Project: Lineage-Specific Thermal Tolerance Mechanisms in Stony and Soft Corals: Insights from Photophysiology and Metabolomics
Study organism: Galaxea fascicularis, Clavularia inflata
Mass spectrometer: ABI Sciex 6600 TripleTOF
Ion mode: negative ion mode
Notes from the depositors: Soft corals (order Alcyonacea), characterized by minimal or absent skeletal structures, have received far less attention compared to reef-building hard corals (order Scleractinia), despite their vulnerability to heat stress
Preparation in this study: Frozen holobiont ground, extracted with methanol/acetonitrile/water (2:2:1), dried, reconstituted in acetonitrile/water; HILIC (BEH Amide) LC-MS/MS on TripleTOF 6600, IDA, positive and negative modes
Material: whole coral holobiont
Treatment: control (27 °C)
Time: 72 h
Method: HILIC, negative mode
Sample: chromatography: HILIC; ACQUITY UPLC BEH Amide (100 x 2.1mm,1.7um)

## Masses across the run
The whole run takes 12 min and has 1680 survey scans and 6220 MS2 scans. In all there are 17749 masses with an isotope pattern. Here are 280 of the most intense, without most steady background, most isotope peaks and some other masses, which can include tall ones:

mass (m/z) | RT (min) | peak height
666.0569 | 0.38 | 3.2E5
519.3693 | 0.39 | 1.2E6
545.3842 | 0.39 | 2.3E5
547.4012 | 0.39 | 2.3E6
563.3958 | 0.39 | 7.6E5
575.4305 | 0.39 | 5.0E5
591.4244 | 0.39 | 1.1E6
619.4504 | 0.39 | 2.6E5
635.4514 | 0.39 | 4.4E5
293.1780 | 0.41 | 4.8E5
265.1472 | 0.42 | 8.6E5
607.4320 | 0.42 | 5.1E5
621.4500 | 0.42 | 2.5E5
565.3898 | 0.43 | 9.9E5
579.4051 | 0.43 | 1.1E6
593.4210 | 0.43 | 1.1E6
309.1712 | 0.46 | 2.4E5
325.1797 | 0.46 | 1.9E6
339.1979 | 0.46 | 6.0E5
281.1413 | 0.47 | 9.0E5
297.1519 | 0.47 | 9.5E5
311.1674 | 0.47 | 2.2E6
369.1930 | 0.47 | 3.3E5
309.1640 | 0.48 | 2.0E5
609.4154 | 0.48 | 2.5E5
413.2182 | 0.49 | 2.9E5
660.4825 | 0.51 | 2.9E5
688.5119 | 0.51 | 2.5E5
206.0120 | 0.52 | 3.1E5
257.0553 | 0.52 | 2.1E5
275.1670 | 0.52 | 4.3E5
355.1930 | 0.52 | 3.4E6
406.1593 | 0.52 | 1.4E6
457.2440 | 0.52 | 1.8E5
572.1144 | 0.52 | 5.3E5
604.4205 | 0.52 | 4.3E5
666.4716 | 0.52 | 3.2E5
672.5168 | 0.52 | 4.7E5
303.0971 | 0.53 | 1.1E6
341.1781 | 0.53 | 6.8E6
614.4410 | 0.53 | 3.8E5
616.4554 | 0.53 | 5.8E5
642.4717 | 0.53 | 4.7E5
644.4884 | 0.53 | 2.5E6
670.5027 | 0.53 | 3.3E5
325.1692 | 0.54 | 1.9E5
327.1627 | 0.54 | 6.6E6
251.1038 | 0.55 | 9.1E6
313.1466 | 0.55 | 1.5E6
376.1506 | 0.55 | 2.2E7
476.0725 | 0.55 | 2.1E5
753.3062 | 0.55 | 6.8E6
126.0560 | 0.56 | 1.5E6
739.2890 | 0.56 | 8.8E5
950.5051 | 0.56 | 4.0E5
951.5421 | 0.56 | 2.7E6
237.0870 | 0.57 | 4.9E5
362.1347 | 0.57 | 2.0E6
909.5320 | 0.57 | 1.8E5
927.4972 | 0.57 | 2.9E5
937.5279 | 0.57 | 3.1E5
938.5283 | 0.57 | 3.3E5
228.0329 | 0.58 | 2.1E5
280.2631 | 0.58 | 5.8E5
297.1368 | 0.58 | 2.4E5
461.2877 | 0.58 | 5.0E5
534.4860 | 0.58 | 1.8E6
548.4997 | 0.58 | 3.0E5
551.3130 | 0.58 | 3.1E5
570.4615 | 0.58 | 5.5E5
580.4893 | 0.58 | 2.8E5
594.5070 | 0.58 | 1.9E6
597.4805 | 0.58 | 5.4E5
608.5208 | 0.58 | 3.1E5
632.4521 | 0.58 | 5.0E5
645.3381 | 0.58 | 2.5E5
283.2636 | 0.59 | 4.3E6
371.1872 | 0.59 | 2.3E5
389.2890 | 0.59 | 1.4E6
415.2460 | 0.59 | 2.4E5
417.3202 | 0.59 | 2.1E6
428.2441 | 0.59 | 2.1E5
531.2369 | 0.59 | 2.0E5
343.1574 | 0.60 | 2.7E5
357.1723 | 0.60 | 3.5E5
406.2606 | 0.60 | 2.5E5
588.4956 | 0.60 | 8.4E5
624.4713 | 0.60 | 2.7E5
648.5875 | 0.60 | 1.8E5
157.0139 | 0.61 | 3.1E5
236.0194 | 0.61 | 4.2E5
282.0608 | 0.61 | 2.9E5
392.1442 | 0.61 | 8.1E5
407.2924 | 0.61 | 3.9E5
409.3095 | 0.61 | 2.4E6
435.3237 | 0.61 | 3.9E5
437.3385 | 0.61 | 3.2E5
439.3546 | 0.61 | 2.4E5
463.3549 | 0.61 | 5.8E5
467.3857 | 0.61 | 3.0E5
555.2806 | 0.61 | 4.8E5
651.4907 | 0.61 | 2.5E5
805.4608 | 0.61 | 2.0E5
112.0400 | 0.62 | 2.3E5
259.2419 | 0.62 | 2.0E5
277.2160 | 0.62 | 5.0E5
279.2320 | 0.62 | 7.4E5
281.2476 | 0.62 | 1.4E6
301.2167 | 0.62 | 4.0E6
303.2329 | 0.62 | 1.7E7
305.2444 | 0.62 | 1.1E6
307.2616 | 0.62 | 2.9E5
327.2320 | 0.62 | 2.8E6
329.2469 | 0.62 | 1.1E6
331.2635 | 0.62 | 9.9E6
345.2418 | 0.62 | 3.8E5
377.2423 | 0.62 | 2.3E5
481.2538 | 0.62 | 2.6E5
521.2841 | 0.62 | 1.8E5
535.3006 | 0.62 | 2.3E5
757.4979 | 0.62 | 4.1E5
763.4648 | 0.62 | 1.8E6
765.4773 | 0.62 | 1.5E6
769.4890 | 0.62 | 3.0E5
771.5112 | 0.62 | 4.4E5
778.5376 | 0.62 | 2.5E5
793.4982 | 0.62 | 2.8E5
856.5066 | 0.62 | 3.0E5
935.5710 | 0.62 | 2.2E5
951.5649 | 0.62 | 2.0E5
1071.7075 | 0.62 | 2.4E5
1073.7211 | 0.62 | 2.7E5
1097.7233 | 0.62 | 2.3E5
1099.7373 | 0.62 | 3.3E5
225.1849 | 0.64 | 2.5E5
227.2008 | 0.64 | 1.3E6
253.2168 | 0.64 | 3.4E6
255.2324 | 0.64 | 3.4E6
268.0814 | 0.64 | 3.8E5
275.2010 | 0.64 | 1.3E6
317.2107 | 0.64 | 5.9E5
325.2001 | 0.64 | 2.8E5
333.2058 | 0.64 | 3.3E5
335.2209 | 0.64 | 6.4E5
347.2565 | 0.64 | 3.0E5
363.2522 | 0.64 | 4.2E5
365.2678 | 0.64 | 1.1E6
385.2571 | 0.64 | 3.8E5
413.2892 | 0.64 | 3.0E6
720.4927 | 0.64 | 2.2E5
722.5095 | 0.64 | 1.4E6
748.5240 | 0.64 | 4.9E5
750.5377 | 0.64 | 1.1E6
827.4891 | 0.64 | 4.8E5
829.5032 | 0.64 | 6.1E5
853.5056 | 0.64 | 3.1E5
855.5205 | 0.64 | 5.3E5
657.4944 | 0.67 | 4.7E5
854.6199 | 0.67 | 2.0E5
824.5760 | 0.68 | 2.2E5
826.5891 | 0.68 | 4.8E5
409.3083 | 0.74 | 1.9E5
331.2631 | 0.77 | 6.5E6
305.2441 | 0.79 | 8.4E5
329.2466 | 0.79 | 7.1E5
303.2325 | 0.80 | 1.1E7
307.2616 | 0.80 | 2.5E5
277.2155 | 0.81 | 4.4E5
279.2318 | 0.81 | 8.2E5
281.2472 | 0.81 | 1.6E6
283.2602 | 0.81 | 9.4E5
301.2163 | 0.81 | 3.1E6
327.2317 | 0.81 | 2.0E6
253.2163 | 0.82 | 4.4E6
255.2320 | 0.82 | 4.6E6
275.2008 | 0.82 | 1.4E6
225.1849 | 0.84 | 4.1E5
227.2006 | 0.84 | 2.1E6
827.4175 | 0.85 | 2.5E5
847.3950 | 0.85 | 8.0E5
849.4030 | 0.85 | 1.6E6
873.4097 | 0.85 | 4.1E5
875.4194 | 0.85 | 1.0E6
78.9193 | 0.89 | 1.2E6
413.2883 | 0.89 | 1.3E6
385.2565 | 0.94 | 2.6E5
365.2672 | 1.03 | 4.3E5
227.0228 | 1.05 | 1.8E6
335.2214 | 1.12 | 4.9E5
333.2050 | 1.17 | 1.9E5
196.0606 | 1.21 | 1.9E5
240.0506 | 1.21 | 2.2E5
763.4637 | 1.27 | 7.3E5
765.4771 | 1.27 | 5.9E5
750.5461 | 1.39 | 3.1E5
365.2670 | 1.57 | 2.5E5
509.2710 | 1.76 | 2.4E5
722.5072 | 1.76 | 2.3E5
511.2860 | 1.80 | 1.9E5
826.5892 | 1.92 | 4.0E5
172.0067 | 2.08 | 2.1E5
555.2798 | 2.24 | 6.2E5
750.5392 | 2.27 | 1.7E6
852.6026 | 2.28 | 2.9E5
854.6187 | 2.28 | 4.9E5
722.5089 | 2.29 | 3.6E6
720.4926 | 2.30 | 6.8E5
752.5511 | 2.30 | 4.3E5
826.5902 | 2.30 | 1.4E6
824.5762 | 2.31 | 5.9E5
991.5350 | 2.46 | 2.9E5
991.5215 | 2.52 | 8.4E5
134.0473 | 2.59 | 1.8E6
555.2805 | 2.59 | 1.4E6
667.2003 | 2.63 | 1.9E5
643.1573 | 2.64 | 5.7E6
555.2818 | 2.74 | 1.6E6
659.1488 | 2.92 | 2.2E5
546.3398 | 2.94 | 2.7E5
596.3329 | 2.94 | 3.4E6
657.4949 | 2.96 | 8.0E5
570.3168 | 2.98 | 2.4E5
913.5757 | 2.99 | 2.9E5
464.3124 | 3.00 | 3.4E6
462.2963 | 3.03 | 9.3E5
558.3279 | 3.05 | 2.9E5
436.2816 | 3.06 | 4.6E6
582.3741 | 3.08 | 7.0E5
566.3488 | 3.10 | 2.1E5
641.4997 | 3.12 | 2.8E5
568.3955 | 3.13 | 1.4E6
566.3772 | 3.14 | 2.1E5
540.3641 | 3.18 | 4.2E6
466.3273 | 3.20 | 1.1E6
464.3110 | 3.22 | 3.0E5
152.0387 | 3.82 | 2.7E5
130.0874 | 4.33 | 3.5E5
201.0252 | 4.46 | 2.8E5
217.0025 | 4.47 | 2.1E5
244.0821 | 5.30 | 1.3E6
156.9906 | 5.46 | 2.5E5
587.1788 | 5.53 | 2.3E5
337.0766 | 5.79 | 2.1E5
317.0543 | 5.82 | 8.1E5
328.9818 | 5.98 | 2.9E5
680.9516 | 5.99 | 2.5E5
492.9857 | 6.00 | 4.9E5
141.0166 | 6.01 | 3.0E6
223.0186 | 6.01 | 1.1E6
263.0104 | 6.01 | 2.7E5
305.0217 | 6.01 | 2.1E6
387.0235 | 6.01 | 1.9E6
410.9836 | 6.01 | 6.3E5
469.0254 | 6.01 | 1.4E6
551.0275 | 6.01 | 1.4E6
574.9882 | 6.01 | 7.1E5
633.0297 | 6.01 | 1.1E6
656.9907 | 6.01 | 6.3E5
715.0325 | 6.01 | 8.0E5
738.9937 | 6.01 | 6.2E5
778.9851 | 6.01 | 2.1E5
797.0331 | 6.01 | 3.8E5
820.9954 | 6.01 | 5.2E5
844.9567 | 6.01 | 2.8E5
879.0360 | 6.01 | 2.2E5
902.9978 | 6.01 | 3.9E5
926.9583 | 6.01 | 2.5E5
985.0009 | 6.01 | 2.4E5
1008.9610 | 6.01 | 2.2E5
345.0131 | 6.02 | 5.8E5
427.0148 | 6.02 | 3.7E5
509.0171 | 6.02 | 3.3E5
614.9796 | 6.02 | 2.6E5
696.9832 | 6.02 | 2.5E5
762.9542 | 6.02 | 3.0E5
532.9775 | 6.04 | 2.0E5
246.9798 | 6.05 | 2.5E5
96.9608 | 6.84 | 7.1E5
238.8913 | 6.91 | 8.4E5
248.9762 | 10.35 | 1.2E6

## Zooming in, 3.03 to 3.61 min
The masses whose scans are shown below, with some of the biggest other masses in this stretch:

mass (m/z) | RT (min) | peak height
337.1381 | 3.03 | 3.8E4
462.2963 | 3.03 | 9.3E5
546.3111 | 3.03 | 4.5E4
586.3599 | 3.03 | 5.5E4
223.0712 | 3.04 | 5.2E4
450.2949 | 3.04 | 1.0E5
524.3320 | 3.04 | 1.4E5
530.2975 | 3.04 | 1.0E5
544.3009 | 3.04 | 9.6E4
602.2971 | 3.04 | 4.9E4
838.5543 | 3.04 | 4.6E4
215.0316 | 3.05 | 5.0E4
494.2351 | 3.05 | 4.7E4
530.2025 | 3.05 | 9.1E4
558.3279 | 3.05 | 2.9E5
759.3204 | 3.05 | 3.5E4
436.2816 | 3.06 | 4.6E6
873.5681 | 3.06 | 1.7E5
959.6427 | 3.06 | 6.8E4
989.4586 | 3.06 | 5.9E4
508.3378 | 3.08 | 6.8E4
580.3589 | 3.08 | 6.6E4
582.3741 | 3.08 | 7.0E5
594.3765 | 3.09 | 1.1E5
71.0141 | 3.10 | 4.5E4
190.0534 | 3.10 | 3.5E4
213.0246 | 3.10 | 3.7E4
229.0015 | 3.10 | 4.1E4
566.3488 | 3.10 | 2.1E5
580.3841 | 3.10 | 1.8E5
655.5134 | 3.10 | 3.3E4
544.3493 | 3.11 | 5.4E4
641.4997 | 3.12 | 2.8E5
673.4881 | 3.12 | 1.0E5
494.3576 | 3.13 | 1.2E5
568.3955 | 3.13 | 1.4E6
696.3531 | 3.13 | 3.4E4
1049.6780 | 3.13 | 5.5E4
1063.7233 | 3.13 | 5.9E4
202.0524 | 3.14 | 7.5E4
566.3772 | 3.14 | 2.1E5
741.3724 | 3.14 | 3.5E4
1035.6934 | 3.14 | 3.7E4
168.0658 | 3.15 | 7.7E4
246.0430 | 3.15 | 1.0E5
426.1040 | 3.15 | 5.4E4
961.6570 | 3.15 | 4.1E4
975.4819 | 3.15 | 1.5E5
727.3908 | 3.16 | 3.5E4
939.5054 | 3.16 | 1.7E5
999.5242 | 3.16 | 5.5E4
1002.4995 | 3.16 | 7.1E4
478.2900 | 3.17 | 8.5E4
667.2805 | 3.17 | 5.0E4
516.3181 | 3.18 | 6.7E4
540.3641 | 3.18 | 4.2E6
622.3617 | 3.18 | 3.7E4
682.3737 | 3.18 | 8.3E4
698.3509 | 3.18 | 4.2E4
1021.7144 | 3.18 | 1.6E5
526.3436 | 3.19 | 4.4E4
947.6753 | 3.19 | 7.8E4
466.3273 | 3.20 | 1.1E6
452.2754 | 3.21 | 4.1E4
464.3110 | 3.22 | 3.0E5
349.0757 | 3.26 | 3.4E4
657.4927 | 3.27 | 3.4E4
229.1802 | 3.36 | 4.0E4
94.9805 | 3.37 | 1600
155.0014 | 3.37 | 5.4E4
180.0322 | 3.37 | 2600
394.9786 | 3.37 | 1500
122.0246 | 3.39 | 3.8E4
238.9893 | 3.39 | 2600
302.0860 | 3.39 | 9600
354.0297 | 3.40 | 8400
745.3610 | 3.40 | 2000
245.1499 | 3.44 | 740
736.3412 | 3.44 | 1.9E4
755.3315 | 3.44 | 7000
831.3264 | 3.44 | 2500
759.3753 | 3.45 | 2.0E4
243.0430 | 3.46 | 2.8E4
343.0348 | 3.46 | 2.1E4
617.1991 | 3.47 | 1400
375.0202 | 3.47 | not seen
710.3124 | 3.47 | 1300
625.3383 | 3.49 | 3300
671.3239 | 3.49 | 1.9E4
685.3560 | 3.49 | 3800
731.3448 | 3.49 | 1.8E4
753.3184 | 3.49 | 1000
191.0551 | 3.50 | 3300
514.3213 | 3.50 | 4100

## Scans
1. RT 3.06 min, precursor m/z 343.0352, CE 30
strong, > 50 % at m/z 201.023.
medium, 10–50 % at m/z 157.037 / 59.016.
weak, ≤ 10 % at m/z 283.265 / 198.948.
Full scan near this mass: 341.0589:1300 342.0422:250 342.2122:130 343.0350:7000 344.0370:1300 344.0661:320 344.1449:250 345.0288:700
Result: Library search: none. Candidate ion formulas, none certain: C11H13N4O5P2-, score 0.11. By mass alone: 59.016 C2H3O2-.

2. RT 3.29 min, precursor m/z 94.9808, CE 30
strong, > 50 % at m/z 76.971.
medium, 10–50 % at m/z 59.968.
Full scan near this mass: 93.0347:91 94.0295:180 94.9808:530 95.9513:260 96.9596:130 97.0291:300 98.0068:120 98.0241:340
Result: Ion formula probably CH3O3S-. Another ion of the same compound would help confirm this.
Fragment ions: 76.971 CHO2S- loss of H2O

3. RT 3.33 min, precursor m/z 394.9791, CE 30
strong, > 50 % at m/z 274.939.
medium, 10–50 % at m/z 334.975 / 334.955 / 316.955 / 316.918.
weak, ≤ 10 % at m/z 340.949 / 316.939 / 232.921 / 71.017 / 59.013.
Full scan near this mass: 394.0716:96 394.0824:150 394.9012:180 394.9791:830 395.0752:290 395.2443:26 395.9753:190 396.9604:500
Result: Reads as inorganic or metal-containing ion. A better scan would help confirm this.

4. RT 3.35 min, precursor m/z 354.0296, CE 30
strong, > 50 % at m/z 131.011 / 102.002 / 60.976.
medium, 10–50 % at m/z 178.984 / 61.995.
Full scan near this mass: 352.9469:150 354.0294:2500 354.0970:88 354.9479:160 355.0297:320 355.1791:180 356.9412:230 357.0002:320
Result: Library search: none. Candidate ion formulas, none certain: C14H13ClN3O4S-, score 0.16.

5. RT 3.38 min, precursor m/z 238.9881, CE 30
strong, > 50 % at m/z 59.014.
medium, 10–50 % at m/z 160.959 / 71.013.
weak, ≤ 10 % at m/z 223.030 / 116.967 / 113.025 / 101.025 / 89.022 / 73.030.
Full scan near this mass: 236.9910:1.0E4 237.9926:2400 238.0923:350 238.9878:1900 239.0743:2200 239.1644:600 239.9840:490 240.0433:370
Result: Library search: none. Candidate ion formulas, none certain: C5H8N2O5PS-, score 0.21. By mass alone: 71.013 C3H3O2-, 59.014 C2H3O2-. The spectrum may be mixed.

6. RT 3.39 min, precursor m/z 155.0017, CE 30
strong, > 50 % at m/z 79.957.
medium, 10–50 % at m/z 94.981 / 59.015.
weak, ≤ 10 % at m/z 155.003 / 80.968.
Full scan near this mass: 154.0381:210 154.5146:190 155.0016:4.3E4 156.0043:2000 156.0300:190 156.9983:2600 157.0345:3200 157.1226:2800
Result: Ion formula C3H7O5S-; adduct and structure open. Likely class: Organic sulfonic acids and derivatives.
Fragment ions: 155.003 precursor; 94.981 CH3O3S- loss of C2H4O2; 59.015 C2H3O2- loss of CH4O3S

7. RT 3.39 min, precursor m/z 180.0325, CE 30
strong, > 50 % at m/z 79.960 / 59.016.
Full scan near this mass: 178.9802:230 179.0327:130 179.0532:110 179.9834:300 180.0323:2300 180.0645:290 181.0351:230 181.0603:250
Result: Ion formula probably C5H10NO4S-. A better scan would help confirm this. Much of the strong signal is not assigned to this ion.

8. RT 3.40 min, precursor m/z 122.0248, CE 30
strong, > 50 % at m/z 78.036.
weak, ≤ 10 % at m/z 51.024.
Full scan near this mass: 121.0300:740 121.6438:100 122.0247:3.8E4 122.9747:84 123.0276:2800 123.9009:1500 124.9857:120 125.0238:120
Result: [M-H]- of C6H5NO2; best candidate, uncertain: nicotinic acid, O=C(O)c1cccnc1.
Fragment ions: 78.036 C5H4N- loss of CO2
Structure candidates for C6H5NO2 [M-H]-, most likely first: 0.52 nicotinic acid, O=C(O)c1cccnc1; 0.16 Isonicotinic acid, O=C(O)c1ccncc1; 0.05 5-cyanopent-2-ynoic acid, N#CCCC#CC(=O)O; 0.27 not listed

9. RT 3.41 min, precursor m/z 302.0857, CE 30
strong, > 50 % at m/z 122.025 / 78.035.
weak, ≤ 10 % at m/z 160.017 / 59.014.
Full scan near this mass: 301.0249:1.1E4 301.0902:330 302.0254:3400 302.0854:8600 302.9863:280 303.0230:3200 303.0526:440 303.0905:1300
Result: Ion formula probably C12H16NO8-.
Fragment ions: 122.025 C6H4NO2-; 78.035 C5H4N-
Structure candidates for C12H17NO8 [M-H]-, most likely first: 0.43 O=C(OC(O)C(O)C(O)C(O)C(O)CO)c1cccnc1; 0.57 not listed

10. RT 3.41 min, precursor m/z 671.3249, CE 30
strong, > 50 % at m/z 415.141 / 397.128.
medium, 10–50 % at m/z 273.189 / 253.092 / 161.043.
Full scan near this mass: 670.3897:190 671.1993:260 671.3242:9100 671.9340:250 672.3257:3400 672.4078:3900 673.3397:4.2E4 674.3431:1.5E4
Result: Ion formula probably C33H51O14-.
Fragment ions: 415.141 C15H27O13-; 253.092 C9H17O8-; 161.043 C6H9O5-

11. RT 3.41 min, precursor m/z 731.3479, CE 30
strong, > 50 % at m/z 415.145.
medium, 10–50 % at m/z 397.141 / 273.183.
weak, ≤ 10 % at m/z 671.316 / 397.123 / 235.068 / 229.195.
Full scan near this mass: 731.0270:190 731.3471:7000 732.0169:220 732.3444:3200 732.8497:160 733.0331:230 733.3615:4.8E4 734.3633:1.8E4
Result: Ion formula probably C35H55O16-.
Fragment ions: 415.145 C15H27O13-; 397.141 C26H21O4-; 273.183 C18H25O2-

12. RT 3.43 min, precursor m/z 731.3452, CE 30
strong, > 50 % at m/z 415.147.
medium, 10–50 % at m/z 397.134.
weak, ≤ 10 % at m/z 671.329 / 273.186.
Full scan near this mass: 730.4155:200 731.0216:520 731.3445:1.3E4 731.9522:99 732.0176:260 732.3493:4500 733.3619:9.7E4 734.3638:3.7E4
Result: Ion formula probably C35H55O16-.
Fragment ions: 671.329 C33H51O14- loss of C2H4O2; 415.147 C15H27O13-; 397.134 C15H25O12-; 273.186 C18H25O2-

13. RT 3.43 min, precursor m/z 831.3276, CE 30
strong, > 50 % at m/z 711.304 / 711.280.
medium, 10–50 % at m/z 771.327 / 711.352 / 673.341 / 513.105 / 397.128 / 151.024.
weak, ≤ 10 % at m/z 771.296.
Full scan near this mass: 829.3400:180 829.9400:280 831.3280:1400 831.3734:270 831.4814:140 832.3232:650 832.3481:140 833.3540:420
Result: Ion formula probably C38H55O20-. A better scan would help confirm this.
Fragment ions: 711.304 C31H51O18-; 711.280 C34H47O16-; 513.105 C18H25O17-; 397.128 C22H21O7-; 151.024 C4H7O6-

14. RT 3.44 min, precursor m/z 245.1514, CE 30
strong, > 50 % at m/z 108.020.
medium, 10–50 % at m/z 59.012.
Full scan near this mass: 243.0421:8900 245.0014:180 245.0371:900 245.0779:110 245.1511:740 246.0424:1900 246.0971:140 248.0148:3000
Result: Ion C11H21N2O4-, likely [M-H]- of C11H22N2O4; structure open. A better scan would help confirm this. The spectrum may be mixed.
Fragment ions: 59.012 C2H3O2-

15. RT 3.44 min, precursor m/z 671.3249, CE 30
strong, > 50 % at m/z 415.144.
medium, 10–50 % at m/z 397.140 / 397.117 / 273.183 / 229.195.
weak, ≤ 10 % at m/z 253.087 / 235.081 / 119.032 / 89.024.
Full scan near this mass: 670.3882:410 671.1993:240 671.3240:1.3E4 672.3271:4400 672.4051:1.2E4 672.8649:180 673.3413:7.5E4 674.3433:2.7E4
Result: Ion formula probably C33H51O14-.
Fragment ions: 415.144 C15H27O13-; 397.117 C18H21O10-; 273.183 C18H25O2-; 253.087 C16H13O3-; 235.081 C9H15O7-; 229.195 C17H25-; 89.024 C3H5O3-

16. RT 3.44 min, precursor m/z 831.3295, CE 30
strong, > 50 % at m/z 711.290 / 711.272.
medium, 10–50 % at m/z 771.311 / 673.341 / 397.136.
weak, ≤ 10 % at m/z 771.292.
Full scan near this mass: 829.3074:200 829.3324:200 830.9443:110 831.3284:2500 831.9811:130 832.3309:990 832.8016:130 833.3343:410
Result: Ion formula probably C38H55O20-.
Fragment ions: 771.311 C36H51O18- loss of C2H4O2; 711.290 C34H47O16-; 397.136 C15H25O12-

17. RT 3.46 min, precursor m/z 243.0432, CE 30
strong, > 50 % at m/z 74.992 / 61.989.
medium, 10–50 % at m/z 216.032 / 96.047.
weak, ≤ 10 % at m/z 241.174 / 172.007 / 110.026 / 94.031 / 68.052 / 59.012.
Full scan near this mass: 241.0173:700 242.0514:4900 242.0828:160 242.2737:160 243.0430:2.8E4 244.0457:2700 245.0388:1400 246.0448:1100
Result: Ion formula C9H11N2O4S-; adduct and structure open. Likely class: Carboxylic acids and derivatives.
Fragment ions: 216.032 C8H10NO4S- loss of HCN; 96.047 C5H6NO-; 74.992 C2H3OS-; 68.052 C4H6N-; 59.012 C2H3O2-

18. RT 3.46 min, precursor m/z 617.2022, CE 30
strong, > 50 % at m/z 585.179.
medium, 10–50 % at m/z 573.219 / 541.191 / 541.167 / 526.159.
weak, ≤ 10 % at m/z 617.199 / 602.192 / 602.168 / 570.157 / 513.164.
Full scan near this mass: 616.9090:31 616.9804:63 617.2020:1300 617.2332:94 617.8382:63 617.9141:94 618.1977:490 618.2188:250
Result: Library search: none. Candidate ion formulas, none certain: C22H37N2O18-, score 0.33. Losses from the precursor: CH4O to 585.179, CO2 to 573.219.

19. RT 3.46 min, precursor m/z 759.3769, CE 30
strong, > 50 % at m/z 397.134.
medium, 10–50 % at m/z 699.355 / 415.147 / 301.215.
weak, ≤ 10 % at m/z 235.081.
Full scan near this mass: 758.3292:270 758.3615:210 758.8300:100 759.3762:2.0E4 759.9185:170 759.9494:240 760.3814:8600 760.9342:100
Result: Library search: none. Candidate ion formulas, none certain: C37H59O16-, score 0.63. The first would be C37H60O16 as [M-H]-. Under C37H59O16-: fragments: 699.355 C35H55O14-, 397.134 C15H25O12-, 301.215 C20H29O2-. Losses from the precursor: C2H4O2 to 699.355.

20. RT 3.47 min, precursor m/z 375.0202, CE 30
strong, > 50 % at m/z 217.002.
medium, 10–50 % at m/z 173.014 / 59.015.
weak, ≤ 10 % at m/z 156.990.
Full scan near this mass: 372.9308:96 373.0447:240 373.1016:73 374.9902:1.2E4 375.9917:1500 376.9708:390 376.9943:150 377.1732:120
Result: Ion C8H14F3O11S-, likely [M+CF3COO]- of C6H14O9S; structure open. Another ion of the same compound would help confirm this.
Fragment ions: 59.015 C2H3O2-

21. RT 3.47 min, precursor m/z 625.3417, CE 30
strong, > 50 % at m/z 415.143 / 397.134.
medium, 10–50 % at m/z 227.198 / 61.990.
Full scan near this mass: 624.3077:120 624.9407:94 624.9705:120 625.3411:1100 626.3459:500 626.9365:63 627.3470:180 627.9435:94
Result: Ion formula probably C29H53O14-. A better scan would help confirm this.
Fragment ions: 415.143 C15H27O13-; 397.134 C15H25O12-

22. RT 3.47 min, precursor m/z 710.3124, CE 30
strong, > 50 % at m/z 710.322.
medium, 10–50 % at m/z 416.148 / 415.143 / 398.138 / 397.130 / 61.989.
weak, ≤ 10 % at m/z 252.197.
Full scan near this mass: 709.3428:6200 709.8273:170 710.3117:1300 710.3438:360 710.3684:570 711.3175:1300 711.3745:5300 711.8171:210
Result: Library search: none. Candidate ion formulas, none certain: C45H44NO7-, score 0.12.

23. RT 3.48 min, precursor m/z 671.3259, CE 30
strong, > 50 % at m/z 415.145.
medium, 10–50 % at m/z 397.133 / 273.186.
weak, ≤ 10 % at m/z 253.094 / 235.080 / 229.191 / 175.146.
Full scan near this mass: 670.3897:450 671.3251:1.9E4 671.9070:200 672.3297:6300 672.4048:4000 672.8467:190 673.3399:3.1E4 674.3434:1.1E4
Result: Ion formula probably C33H51O14-.
Fragment ions: 415.145 C15H27O13-; 397.133 C15H25O12-; 273.186 C18H25O2-; 253.094 C9H17O8-

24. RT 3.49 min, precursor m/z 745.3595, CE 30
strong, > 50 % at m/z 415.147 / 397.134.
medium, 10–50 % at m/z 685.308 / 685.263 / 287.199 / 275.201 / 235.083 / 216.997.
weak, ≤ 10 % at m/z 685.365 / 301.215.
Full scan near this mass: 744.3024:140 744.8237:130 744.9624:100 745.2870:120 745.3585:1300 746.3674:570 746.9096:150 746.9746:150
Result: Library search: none. Candidate ion formulas, none certain: C36H57O16-, score 0.45.

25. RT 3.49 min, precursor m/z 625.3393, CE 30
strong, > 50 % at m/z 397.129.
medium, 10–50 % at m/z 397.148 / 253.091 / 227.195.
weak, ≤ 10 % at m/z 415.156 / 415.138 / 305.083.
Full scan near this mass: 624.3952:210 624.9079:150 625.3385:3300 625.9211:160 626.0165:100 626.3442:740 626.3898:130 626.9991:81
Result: Ion formula probably C29H53O14-. A better scan would help confirm this. Much of the strong signal is not assigned to this ion.

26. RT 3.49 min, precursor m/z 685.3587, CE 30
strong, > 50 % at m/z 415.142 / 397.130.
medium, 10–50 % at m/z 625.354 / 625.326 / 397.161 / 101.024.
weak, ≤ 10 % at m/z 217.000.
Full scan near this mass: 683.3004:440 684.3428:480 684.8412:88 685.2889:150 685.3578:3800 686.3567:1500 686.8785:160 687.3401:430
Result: Ion formula probably C31H57O16-. Another ion of the same compound would help confirm this.
Fragment ions: 415.142 C15H27O13-; 397.130 C15H25O12-; 101.024 C4H5O3-

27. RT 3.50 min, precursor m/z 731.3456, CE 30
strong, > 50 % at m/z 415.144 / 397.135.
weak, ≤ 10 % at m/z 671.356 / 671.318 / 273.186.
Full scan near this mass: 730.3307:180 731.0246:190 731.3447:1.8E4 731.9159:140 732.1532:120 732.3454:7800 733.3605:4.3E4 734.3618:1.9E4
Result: Ion formula probably C35H55O16-.
Fragment ions: 415.144 C15H27O13-; 397.135 C15H25O12-; 273.186 C18H25O2-

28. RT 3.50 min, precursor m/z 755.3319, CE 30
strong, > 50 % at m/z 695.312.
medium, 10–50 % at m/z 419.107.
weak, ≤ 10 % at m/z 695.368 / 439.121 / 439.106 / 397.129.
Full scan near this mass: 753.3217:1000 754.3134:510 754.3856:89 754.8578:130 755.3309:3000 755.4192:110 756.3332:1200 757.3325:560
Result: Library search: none. Candidate ion formulas, none certain: C37H56O14P-, score 0.32. Losses from the precursor: C2H4O2 to 695.312.

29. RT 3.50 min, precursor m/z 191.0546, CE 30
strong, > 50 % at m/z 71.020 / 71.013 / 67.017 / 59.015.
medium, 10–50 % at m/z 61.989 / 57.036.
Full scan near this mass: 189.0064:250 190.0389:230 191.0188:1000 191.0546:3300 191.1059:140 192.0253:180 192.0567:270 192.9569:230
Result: Ion formula probably C7H11O6-.
Fragment ions: 71.013 C3H3O2-; 67.017 C4H3O-; 59.015 C2H3O2-; 57.036 C3H5O-

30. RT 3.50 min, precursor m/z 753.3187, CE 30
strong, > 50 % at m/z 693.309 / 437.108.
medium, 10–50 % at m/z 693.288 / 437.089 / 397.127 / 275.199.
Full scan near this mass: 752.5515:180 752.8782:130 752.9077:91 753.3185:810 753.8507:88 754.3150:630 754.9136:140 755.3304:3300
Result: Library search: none. Candidate ion formulas, none certain: C33H53O19-, score 0.38.

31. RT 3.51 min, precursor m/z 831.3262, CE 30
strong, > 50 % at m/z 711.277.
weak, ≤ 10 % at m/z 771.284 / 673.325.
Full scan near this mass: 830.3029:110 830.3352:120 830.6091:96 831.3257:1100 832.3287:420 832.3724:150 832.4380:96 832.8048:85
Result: Ion formula probably C38H55O20-. A better scan would help confirm this.

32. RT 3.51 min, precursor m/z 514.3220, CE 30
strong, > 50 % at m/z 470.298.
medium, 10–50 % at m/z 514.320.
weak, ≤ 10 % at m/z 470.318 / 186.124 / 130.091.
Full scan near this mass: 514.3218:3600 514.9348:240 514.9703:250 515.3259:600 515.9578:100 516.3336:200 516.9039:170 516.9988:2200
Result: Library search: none. Candidate ion formulas, none certain: C27H49NO6P-, score 0.22.

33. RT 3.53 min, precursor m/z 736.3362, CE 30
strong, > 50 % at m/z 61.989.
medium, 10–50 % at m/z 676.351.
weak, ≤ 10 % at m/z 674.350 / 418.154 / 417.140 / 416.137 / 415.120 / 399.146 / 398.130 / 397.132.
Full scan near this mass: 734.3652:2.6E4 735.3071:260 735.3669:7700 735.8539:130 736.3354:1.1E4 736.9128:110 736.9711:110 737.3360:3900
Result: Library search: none. Candidate ion formulas, none certain: C33H54NO17-, score 0.55. Under C33H54NO17-: peaks explained: 418.154 C14H28NO13-, 417.140 C18H25O11-, 415.120 C18H23O11-, 398.130 C14H24NO12-.

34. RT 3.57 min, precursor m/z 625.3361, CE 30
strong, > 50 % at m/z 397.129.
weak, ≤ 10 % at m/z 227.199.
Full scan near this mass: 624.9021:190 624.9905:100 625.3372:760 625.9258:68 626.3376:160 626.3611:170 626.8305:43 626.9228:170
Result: Ion formula probably C29H53O14-. A better scan would help confirm this. Much of the strong signal is not assigned to this ion.

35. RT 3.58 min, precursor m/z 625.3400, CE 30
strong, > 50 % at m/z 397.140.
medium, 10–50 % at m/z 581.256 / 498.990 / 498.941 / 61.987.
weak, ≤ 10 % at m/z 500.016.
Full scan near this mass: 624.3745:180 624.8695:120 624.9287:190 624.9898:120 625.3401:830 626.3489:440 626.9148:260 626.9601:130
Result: Ion formula probably C29H53O14-. A better scan would help confirm this. Much of the strong signal is not assigned to this ion.

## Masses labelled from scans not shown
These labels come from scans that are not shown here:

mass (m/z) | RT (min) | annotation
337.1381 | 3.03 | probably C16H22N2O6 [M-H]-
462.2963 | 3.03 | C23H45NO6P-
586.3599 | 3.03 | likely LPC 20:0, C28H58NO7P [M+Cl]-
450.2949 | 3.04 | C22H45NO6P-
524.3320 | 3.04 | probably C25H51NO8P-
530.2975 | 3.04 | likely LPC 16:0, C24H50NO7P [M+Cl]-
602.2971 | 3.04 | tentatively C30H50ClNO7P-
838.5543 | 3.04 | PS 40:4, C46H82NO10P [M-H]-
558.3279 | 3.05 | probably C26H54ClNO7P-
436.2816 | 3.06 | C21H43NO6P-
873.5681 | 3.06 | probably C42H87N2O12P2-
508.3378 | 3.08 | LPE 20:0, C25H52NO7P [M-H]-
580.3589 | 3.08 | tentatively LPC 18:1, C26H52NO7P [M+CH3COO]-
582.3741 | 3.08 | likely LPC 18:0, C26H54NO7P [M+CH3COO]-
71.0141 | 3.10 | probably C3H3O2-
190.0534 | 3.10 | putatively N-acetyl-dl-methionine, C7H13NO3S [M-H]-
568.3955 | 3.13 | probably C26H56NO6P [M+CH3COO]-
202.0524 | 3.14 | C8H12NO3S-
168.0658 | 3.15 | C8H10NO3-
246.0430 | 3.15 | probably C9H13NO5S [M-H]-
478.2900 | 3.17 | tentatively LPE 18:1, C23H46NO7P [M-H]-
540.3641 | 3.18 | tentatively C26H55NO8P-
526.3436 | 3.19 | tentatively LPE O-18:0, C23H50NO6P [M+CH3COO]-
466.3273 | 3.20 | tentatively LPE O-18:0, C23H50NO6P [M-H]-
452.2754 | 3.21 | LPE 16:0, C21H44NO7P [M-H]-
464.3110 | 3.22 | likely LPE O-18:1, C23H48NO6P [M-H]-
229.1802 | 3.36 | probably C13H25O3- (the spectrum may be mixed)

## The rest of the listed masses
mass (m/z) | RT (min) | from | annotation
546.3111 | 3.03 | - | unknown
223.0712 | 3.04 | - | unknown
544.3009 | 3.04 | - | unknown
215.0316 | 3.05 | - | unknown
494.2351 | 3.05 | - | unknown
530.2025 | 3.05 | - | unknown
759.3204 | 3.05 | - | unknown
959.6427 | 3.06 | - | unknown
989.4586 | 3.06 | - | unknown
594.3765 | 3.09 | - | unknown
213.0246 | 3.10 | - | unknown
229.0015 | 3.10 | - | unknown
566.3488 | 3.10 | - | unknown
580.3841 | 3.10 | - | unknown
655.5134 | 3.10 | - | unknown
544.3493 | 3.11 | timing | probably [M+Cl]- of the molecule that gives 568.3955 (C26H56NO6P)
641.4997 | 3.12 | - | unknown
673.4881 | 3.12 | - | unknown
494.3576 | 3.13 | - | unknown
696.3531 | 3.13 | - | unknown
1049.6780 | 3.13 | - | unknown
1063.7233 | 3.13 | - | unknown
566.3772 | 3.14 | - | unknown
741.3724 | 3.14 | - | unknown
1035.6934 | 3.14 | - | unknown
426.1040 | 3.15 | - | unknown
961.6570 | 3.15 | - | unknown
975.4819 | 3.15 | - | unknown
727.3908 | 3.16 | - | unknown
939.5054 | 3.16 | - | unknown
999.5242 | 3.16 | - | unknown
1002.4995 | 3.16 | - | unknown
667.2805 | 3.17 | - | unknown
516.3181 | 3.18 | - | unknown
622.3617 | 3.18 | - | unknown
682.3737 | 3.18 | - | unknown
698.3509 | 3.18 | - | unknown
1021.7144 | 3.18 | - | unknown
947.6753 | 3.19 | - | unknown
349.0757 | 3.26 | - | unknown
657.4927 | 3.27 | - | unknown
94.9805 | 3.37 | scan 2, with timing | CH3O3S-, probably an in-source fragment of the molecule that gives 155.0014 (C3H7O5S-)
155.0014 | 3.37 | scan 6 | C3H7O5S-
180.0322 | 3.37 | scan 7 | tentatively C5H10NO4S- (the spectrum may be mixed)
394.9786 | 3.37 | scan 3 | probably an inorganic or metal-containing ion
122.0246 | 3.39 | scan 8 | tentatively nicotinic acid, C6H5NO2 [M-H]-
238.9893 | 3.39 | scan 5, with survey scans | probably an isotope peak of 236.9911
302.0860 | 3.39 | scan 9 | tentatively C12H16NO8-
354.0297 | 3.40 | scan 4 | unknown
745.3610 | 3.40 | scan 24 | unknown
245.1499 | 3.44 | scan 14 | probably C11H22N2O4 [M-H]- (the spectrum may be mixed)
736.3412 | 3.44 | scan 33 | unknown
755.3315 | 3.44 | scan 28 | unknown
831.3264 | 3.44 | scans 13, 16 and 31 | tentatively C38H55O20-
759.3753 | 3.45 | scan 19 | unknown
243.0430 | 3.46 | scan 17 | C9H11N2O4S-
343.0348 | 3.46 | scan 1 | unknown
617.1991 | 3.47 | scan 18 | unknown
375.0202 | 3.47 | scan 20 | probably C6H14O9S [M+CF3COO]- (not in the survey scan, so doubtful)
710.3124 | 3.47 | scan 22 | unknown
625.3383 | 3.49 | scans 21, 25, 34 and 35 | tentatively C29H53O14-
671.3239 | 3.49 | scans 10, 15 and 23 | tentatively C33H51O14-
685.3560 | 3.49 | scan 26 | tentatively C31H57O16-
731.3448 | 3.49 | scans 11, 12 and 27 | tentatively C35H55O16-
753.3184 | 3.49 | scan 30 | unknown
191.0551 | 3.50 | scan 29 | tentatively C7H11O6-
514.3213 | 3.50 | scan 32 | unknown

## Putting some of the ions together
- At 3.13 min, 2 masses probably come from one molecule, C26H56NO6P: 568.3955 [M+CH3COO]- and 544.3493 [M+Cl]-.